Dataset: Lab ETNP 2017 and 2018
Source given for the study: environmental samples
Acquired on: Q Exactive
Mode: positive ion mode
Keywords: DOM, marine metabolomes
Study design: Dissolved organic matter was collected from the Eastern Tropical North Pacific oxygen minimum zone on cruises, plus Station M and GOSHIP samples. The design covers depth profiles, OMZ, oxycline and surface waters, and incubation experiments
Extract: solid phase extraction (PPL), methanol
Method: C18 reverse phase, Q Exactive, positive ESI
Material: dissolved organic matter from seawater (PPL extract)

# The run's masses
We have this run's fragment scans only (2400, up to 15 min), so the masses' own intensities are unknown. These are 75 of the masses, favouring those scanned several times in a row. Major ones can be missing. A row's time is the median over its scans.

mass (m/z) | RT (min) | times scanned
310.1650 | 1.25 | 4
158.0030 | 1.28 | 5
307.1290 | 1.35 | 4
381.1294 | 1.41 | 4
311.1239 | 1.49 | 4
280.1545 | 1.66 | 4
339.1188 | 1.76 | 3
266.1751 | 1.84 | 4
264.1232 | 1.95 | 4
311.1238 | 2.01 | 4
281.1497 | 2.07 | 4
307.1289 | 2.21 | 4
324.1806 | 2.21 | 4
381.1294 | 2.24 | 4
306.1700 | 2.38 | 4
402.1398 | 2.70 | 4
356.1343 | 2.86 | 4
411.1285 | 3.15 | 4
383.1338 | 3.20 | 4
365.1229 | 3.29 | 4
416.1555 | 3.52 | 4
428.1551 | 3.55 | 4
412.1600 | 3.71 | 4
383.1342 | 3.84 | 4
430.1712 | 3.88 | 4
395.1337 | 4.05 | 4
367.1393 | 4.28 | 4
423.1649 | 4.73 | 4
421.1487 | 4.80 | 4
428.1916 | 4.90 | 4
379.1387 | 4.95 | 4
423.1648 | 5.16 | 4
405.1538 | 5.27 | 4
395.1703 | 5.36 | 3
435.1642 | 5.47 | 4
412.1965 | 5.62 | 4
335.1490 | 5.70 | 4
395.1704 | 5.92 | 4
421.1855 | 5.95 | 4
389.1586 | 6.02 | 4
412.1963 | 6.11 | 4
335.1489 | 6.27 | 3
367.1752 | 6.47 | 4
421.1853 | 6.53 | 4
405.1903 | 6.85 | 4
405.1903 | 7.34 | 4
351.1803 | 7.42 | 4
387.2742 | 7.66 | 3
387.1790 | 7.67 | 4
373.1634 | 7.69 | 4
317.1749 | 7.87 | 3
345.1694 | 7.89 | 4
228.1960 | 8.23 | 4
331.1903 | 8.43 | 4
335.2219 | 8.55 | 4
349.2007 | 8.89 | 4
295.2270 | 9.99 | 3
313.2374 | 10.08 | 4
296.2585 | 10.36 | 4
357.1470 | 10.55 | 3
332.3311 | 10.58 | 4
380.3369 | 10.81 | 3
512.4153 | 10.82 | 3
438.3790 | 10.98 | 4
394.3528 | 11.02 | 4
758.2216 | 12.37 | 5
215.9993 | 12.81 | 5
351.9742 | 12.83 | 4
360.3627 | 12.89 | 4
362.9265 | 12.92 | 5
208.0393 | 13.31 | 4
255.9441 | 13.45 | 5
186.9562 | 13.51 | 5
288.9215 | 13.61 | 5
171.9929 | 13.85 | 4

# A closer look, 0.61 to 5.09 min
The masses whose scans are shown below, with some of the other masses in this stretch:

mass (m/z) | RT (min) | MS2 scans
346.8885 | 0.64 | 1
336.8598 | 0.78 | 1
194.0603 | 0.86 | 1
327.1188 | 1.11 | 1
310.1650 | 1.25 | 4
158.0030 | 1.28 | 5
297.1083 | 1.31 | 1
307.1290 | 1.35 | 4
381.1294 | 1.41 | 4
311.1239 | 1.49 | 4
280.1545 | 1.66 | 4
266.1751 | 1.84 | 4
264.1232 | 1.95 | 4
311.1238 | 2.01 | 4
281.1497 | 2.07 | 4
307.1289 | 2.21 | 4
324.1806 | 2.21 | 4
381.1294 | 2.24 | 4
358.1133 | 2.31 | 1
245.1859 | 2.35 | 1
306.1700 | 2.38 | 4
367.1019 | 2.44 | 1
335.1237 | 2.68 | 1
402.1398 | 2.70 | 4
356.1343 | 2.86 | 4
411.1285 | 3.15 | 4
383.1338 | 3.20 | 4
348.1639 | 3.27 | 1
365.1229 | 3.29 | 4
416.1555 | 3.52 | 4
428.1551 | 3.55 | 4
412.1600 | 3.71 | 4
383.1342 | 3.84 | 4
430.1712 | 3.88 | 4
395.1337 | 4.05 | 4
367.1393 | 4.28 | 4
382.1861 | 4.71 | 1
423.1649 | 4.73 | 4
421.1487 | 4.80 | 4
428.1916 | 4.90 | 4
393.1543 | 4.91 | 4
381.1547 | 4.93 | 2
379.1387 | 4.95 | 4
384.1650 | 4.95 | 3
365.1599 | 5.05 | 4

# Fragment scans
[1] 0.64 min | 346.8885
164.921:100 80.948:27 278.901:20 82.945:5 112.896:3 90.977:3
Likely inorganic or metal-containing ion. Confidence 0.80.

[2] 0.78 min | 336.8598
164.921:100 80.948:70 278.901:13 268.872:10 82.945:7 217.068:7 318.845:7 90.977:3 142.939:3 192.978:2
Likely inorganic or metal-containing ion. Confidence 0.80.

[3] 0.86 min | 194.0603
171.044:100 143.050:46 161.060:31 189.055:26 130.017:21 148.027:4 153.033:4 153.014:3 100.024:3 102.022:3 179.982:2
Reads as calcium adduct ion (CaC7H12N3O+). Confidence 0.75.

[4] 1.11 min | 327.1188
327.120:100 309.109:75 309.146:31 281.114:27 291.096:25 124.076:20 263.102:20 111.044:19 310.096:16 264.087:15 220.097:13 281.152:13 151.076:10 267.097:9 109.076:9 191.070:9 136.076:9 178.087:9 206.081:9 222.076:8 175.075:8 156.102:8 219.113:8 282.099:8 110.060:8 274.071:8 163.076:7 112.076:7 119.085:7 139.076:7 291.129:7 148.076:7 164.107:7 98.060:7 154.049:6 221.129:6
Likely formula C14H18N2O7 ([M+H]+, ion C14H19N2O7+). A better scan would help confirm this. Confidence 0.72.
Candidates for C14H18N2O7 [M+H]+, with the chance of each: Humilixanthin, O=C(O)C1=CC(=CC=NC(CCCO)C(=O)O)CC(C(=O)O)N1, p=0.24 | none of these, p=0.76
Peak formulas, by exact mass: 327.120 C14H19N2O7+ (precursor) | 309.109 C14H17N2O6+ (loss of H2O) | 281.114 C13H17N2O5+ (loss of CH2O2) | 274.071 C14H12NO5+ (loss of 2 H2O + NH3) | 267.097 C12H15N2O5+ (loss of C2H4O2) | 264.087 C13H14NO5+ (loss of CH5NO2) | 263.102 C13H15N2O4+ (loss of CH2O2 + H2O) | 222.076 C11H12NO4+ | 221.129 C12H17N2O2+ | 220.097 C12H14NO3+ | 219.113 C12H15N2O2+ | 206.081 C11H12NO3+ | 191.070 C11H11O3+ | 178.087 C10H12NO2+ | 175.075 C11H11O2+ | 164.107 C10H14NO+ | 163.076 C10H11O2+ | 156.102 C8H14NO2+ | 154.049 C7H8NO3+ | 151.076 C9H11O2+ | 148.076 C9H10NO+ | 139.076 C8H11O2+ | 136.076 C8H10NO+ | 124.076 C7H10NO+ | 119.085 C9H11+ | 112.076 C6H10NO+ | 111.044 C6H7O2+ | 110.060 C6H8NO+ | 109.076 C6H9N2+ | 98.060 C5H8NO+

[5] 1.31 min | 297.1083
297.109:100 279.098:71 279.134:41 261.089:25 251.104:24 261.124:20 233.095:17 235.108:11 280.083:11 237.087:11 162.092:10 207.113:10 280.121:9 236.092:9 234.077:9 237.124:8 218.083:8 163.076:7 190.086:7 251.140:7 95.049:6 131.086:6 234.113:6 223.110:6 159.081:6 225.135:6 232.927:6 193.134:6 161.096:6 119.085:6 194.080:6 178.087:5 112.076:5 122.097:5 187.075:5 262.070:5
Composition C13H17N2O6+; not identified further.

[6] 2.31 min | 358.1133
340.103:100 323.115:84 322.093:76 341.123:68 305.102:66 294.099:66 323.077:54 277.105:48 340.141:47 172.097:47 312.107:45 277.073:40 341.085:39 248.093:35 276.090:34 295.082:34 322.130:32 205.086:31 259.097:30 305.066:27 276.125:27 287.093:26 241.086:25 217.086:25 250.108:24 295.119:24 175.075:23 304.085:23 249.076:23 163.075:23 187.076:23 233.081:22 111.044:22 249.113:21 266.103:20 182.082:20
Tentative composition C15H20NO9+. Confidence 0.76.
Peak formulas, by exact mass: 340.103 C15H18NO8+ (loss of H2O) | 323.077 C15H15O8+ (loss of H2O + NH3) | 322.093 C15H16NO7+ (loss of 2 H2O) | 305.066 C15H13O7+ (loss of 2 H2O + NH3) | 295.082 C14H15O7+ (loss of CH5NO2) | 266.103 C13H16NO5+ (loss of C2H4O4) | 250.108 C13H16NO4+ | 249.113 C14H17O4+ | 249.076 C13H13O5+ | 248.093 C13H14NO4+ | 233.081 C13H13O4+ | 217.086 C13H13O3+ | 205.086 C12H13O3+ | 187.076 C12H11O2+ | 182.082 C9H12NO3+ | 175.075 C11H11O2+ | 172.097 C8H14NO3+ | 163.075 C10H11O2+ | 111.044 C6H7O2+

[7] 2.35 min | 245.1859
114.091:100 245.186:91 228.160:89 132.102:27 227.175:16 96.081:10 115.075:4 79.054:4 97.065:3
Likely N-(6-aminohexanoyl)-6-aminohexanoic acid, NCCCCCC(=O)NCCCCCC(=O)O (C12H24N2O3, [M+H]+). Confidence 0.74. Likely class: Fatty Acyls.
Candidates for C12H24N2O3 [M+H]+, with the chance of each: N-(6-aminohexanoyl)-6-aminohexanoic acid, NCCCCCC(=O)NCCCCCC(=O)O, p=0.74 | none of these, p=0.26
Peak formulas, by exact mass: 245.186 C12H25N2O3+ (precursor) | 228.160 C12H22NO3+ (loss of NH3) | 227.175 C12H23N2O2+ (loss of H2O) | 132.102 C6H14NO2+ (*NCCCCCC(=O)O) | 115.075 C6H11O2+ (*CCCCCC(=O)O) | 114.091 C6H12NO+ (*C(=O)CCCCCN) | 96.081 C6H10N+

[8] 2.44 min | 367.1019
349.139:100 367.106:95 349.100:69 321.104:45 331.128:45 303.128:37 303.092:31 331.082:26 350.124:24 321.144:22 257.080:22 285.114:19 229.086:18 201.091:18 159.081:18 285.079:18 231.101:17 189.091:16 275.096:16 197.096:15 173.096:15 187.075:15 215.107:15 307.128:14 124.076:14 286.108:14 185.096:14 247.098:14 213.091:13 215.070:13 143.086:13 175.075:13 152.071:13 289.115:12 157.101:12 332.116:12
Reads as calcium adduct ion (CaC15H23N2O4S+). Confidence 0.57.

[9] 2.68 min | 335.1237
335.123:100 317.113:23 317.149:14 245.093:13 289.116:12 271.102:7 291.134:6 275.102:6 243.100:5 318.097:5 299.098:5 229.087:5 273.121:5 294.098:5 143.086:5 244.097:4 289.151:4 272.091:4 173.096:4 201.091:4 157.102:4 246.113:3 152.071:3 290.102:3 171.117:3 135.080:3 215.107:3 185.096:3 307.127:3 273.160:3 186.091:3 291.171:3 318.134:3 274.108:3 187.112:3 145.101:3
Tentative composition C16H19N2O6+. This ion alone may not settle the call. Confidence 0.79.
Peak formulas, by exact mass: 335.123 C16H19N2O6+ (precursor) | 318.097 C16H16NO6+ (loss of NH3) | 317.113 C16H17N2O5+ (loss of H2O) | 294.098 C14H16NO6+ (loss of C2H3N) | 291.134 C15H19N2O4+ (loss of CO2) | 290.102 C15H16NO5+ (loss of CH3NO) | 275.102 C14H15N2O4+ (loss of C2H4O2) | 274.108 C15H16NO4+ (loss of CH3NO2) | 272.091 C15H14NO4+ (loss of CH5NO2) | 246.113 C14H16NO3+ (loss of C2H3NO3) | 245.093 C13H13N2O3+ (loss of C3H6O3) | 244.097 C14H14NO3+ (loss of C2H5NO3) | 229.087 C14H13O3+ | 215.107 C14H15O2+ | 201.091 C13H13O2+ | 187.112 C13H15O+ | 186.091 C12H12NO+ | 185.096 C13H13O+ | 173.096 C12H13O+ | 171.117 C13H15+ | 157.102 C12H13+ | 152.071 C8H10NO2+ | 145.101 C11H13+ | 143.086 C11H11+ | 135.080 C9H11O+

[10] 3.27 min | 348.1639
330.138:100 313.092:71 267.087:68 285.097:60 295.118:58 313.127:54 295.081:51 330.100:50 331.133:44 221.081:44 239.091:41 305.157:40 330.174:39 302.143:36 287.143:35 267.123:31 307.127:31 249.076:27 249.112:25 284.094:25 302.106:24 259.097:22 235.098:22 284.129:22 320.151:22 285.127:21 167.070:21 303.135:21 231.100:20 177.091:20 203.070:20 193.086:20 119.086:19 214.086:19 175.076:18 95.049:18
Tentative composition C13H27NNaO8+. This ion alone may not settle the call.

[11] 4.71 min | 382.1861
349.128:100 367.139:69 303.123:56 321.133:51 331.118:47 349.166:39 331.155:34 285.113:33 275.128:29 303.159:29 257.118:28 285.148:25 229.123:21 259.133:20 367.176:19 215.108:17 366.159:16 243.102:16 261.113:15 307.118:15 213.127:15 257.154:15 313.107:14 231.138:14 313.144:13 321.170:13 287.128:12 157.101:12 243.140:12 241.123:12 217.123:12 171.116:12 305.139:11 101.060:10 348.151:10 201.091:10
Tentative composition C19H28NO7+. Confidence 0.85.
Peak formulas, by exact mass: 321.170 C18H25O5+ (loss of CH3NO2) | 321.133 C17H21O6+ (loss of C2H7NO) | 307.118 C16H19O6+ (loss of C3H9NO) | 305.139 C17H21O5+ (loss of C2H7NO2) | 303.159 C18H23O4+ (loss of CH5NO3) | 303.123 C17H19O5+ | 287.128 C17H19O4+ | 285.148 C18H21O3+ | 285.113 C17H17O4+ | 275.128 C16H19O4+ | 261.113 C15H17O4+ | 259.133 C16H19O3+ | 257.154 C17H21O2+ | 257.118 C16H17O3+ | 231.138 C15H19O2+ | 229.123 C15H17O2+ | 217.123 C14H17O2+ | 215.108 C14H15O2+ | 213.127 C15H17O+ | 201.091 C13H13O2+ | 171.116 C13H15+ | 157.101 C12H13+ | 101.060 C5H9O2+

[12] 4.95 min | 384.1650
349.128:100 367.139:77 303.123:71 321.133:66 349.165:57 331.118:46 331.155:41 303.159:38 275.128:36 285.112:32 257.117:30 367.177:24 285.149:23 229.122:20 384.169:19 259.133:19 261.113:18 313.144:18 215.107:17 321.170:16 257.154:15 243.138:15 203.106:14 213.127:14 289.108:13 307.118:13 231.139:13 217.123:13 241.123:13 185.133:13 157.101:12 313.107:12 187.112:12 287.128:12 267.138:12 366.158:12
Composition C18H26NO8+; not identified further. Confidence 1.00.
Peak formulas, by exact mass: 384.169 C18H26NO8+ (precursor) | 367.139 C18H23O8+ (loss of NH3) | 349.128 C18H21O7+ (loss of H2O + NH3) | 331.118 C18H19O6+ (loss of 2 H2O + NH3) | 321.133 C17H21O6+ (loss of CH5NO2) | 313.107 C18H17O5+ | 307.118 C16H19O6+ (loss of C2H7NO2) | 303.123 C17H19O5+ | 289.108 C16H17O5+ | 287.128 C17H19O4+ | 285.112 C17H17O4+ | 275.128 C16H19O4+ | 261.113 C15H17O4+ | 259.133 C16H19O3+ | 257.154 C17H21O2+ | 257.117 C16H17O3+ | 243.138 C16H19O2+ | 241.123 C16H17O2+ | 229.122 C15H17O2+ | 217.123 C14H17O2+ | 215.107 C14H15O2+ | 213.127 C15H17O+ | 203.106 C13H15O2+ | 187.112 C13H15O+ | 185.133 C14H17+ | 157.101 C12H13+

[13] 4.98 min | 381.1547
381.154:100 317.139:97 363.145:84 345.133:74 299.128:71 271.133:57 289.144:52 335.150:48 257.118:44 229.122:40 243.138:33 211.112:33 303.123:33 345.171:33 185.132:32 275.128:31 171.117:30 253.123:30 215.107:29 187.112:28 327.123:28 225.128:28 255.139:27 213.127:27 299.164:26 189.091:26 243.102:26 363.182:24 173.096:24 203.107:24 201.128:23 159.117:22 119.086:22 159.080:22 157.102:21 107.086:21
Composition C19H25O8+; not identified further. Confidence 1.00.
Peak formulas, by exact mass: 381.154 C19H25O8+ (precursor) | 363.145 C19H23O7+ (loss of H2O) | 345.133 C19H21O6+ (loss of 2 H2O) | 335.150 C18H23O6+ (loss of CH2O2) | 327.123 C19H19O5+ (loss of 3 H2O) | 317.139 C18H21O5+ (loss of CH2O2 + H2O) | 303.123 C17H19O5+ (loss of C2H6O3) | 299.128 C18H19O4+ | 289.144 C17H21O4+ (loss of C2H4O4) | 275.128 C16H19O4+ | 271.133 C17H19O3+ | 257.118 C16H17O3+ | 255.139 C17H19O2+ | 253.123 C17H17O2+ | 243.138 C16H19O2+ | 243.102 C15H15O3+ | 229.122 C15H17O2+ | 225.128 C16H17O+ | 215.107 C14H15O2+ | 213.127 C15H17O+ | 211.112 C15H15O+ | 203.107 C13H15O2+ | 201.128 C14H17O+ | 189.091 C12H13O2+ | 187.112 C13H15O+ | 185.132 C14H17+ | 173.096 C12H13O+ | 171.117 C13H15+ | 159.117 C12H15+ | 159.080 C11H11O+ | 157.102 C12H13+ | 119.086 C9H11+ | 107.086 C8H11+

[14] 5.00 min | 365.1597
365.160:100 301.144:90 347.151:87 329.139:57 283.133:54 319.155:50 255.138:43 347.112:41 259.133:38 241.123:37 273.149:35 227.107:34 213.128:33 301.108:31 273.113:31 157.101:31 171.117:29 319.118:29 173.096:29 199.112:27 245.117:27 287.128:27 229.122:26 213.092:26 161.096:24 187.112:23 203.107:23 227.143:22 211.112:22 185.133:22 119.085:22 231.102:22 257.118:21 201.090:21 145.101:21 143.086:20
Likely formula C19H24O7 ([M+H]+, ion C19H25O7+). Confidence 0.91.
Peak formulas, by exact mass: 365.160 C19H25O7+ (precursor) | 329.139 C19H21O5+ (loss of 2 H2O) | 319.155 C18H23O5+ (loss of CH2O2) | 319.118 C17H19O6+ (loss of C2H6O) | 301.144 C18H21O4+ (loss of CH2O2 + H2O) | 301.108 C17H17O5+ | 287.128 C17H19O4+ (loss of C2H6O3) | 283.133 C18H19O3+ | 273.149 C17H21O3+ (loss of C2H4O4) | 273.113 C16H17O4+ (loss of C3H8O3) | 259.133 C16H19O3+ | 257.118 C16H17O3+ | 255.138 C17H19O2+ | 245.117 C15H17O3+ | 241.123 C16H17O2+ | 231.102 C14H15O3+ | 229.122 C15H17O2+ | 227.143 C16H19O+ | 227.107 C15H15O2+ | 213.128 C15H17O+ | 211.112 C15H15O+ | 203.107 C13H15O2+ | 201.090 C13H13O2+ | 199.112 C14H15O+ | 187.112 C13H15O+ | 185.133 C14H17+ | 173.096 C12H13O+ | 171.117 C13H15+ | 161.096 C11H13O+ | 157.101 C12H13+ | 145.101 C11H13+ | 143.086 C11H11+ | 119.085 C9H11+

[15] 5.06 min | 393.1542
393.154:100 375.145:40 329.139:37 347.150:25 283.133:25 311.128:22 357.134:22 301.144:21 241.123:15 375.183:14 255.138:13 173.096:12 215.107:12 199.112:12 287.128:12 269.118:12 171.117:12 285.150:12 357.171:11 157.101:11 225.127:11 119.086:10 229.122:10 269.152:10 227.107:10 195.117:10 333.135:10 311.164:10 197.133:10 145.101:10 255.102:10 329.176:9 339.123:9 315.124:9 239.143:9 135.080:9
Composition C20H25O8+; not identified further. Confidence 1.00.
Peak formulas, by exact mass: 393.154 C20H25O8+ (precursor) | 375.145 C20H23O7+ (loss of H2O) | 357.134 C20H21O6+ (loss of 2 H2O) | 347.150 C19H23O6+ (loss of CH2O2) | 339.123 C20H19O5+ (loss of 3 H2O) | 329.139 C19H21O5+ (loss of CH2O2 + H2O) | 315.124 C18H19O5+ (loss of C2H6O3) | 311.128 C19H19O4+ | 301.144 C18H21O4+ (loss of C2H4O4) | 287.128 C17H19O4+ | 285.150 C18H21O3+ | 283.133 C18H19O3+ | 269.118 C17H17O3+ | 255.138 C17H19O2+ | 255.102 C16H15O3+ | 241.123 C16H17O2+ | 239.143 C17H19O+ | 229.122 C15H17O2+ | 227.107 C15H15O2+ | 225.127 C16H17O+ | 215.107 C14H15O2+ | 199.112 C14H15O+ | 197.133 C15H17+ | 195.117 C15H15+ | 173.096 C12H13O+ | 171.117 C13H15+ | 157.101 C12H13+ | 145.101 C11H13+ | 135.080 C9H11O+ | 119.086 C9H11+

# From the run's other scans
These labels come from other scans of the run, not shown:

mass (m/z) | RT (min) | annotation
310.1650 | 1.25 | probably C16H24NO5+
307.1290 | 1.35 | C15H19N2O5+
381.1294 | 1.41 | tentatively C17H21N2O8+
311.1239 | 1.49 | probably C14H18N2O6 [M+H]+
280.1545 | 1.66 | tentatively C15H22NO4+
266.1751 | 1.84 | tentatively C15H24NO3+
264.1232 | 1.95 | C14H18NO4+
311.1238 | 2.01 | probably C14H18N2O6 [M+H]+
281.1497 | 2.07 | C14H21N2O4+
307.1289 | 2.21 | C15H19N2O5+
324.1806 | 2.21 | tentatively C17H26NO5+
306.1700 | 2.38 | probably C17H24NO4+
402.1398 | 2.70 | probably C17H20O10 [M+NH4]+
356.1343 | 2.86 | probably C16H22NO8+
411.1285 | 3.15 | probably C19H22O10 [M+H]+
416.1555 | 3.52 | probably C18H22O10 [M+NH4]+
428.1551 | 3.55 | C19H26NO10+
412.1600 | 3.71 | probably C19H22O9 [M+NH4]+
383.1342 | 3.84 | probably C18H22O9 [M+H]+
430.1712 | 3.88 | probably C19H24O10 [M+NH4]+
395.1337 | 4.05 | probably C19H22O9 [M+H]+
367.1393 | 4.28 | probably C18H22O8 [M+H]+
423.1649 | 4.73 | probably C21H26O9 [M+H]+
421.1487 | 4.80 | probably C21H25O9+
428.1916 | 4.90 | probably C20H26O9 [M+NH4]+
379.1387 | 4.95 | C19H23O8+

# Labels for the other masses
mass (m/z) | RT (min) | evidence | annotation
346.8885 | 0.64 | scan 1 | probably an inorganic or metal-containing ion
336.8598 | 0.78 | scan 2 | probably an inorganic or metal-containing ion
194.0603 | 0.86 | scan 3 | probably a calcium adduct ion
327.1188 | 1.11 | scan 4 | probably C14H18N2O7 [M+H]+
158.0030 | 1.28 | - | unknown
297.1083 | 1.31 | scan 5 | probably C13H17N2O6+
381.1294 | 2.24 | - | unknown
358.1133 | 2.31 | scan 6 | tentatively C15H20NO9+
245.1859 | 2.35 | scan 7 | likely N-(6-aminohexanoyl)-6-aminohexanoic acid, C12H24N2O3 [M+H]+, usually a lab contaminant
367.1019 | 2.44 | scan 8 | probably a calcium adduct ion
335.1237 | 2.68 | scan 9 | tentatively C16H19N2O6+
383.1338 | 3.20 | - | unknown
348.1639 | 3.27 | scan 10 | tentatively C13H27NNaO8+
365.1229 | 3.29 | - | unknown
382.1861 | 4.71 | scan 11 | tentatively C19H28NO7+
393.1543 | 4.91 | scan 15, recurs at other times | C20H25O8+ (perhaps background, or a peak's tail)
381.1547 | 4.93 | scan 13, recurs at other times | C19H25O8+ (perhaps background, or a peak's tail)
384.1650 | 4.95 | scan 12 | C18H26NO8+
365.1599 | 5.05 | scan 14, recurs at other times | probably C19H24O7 [M+H]+ (perhaps background, or a peak's tail)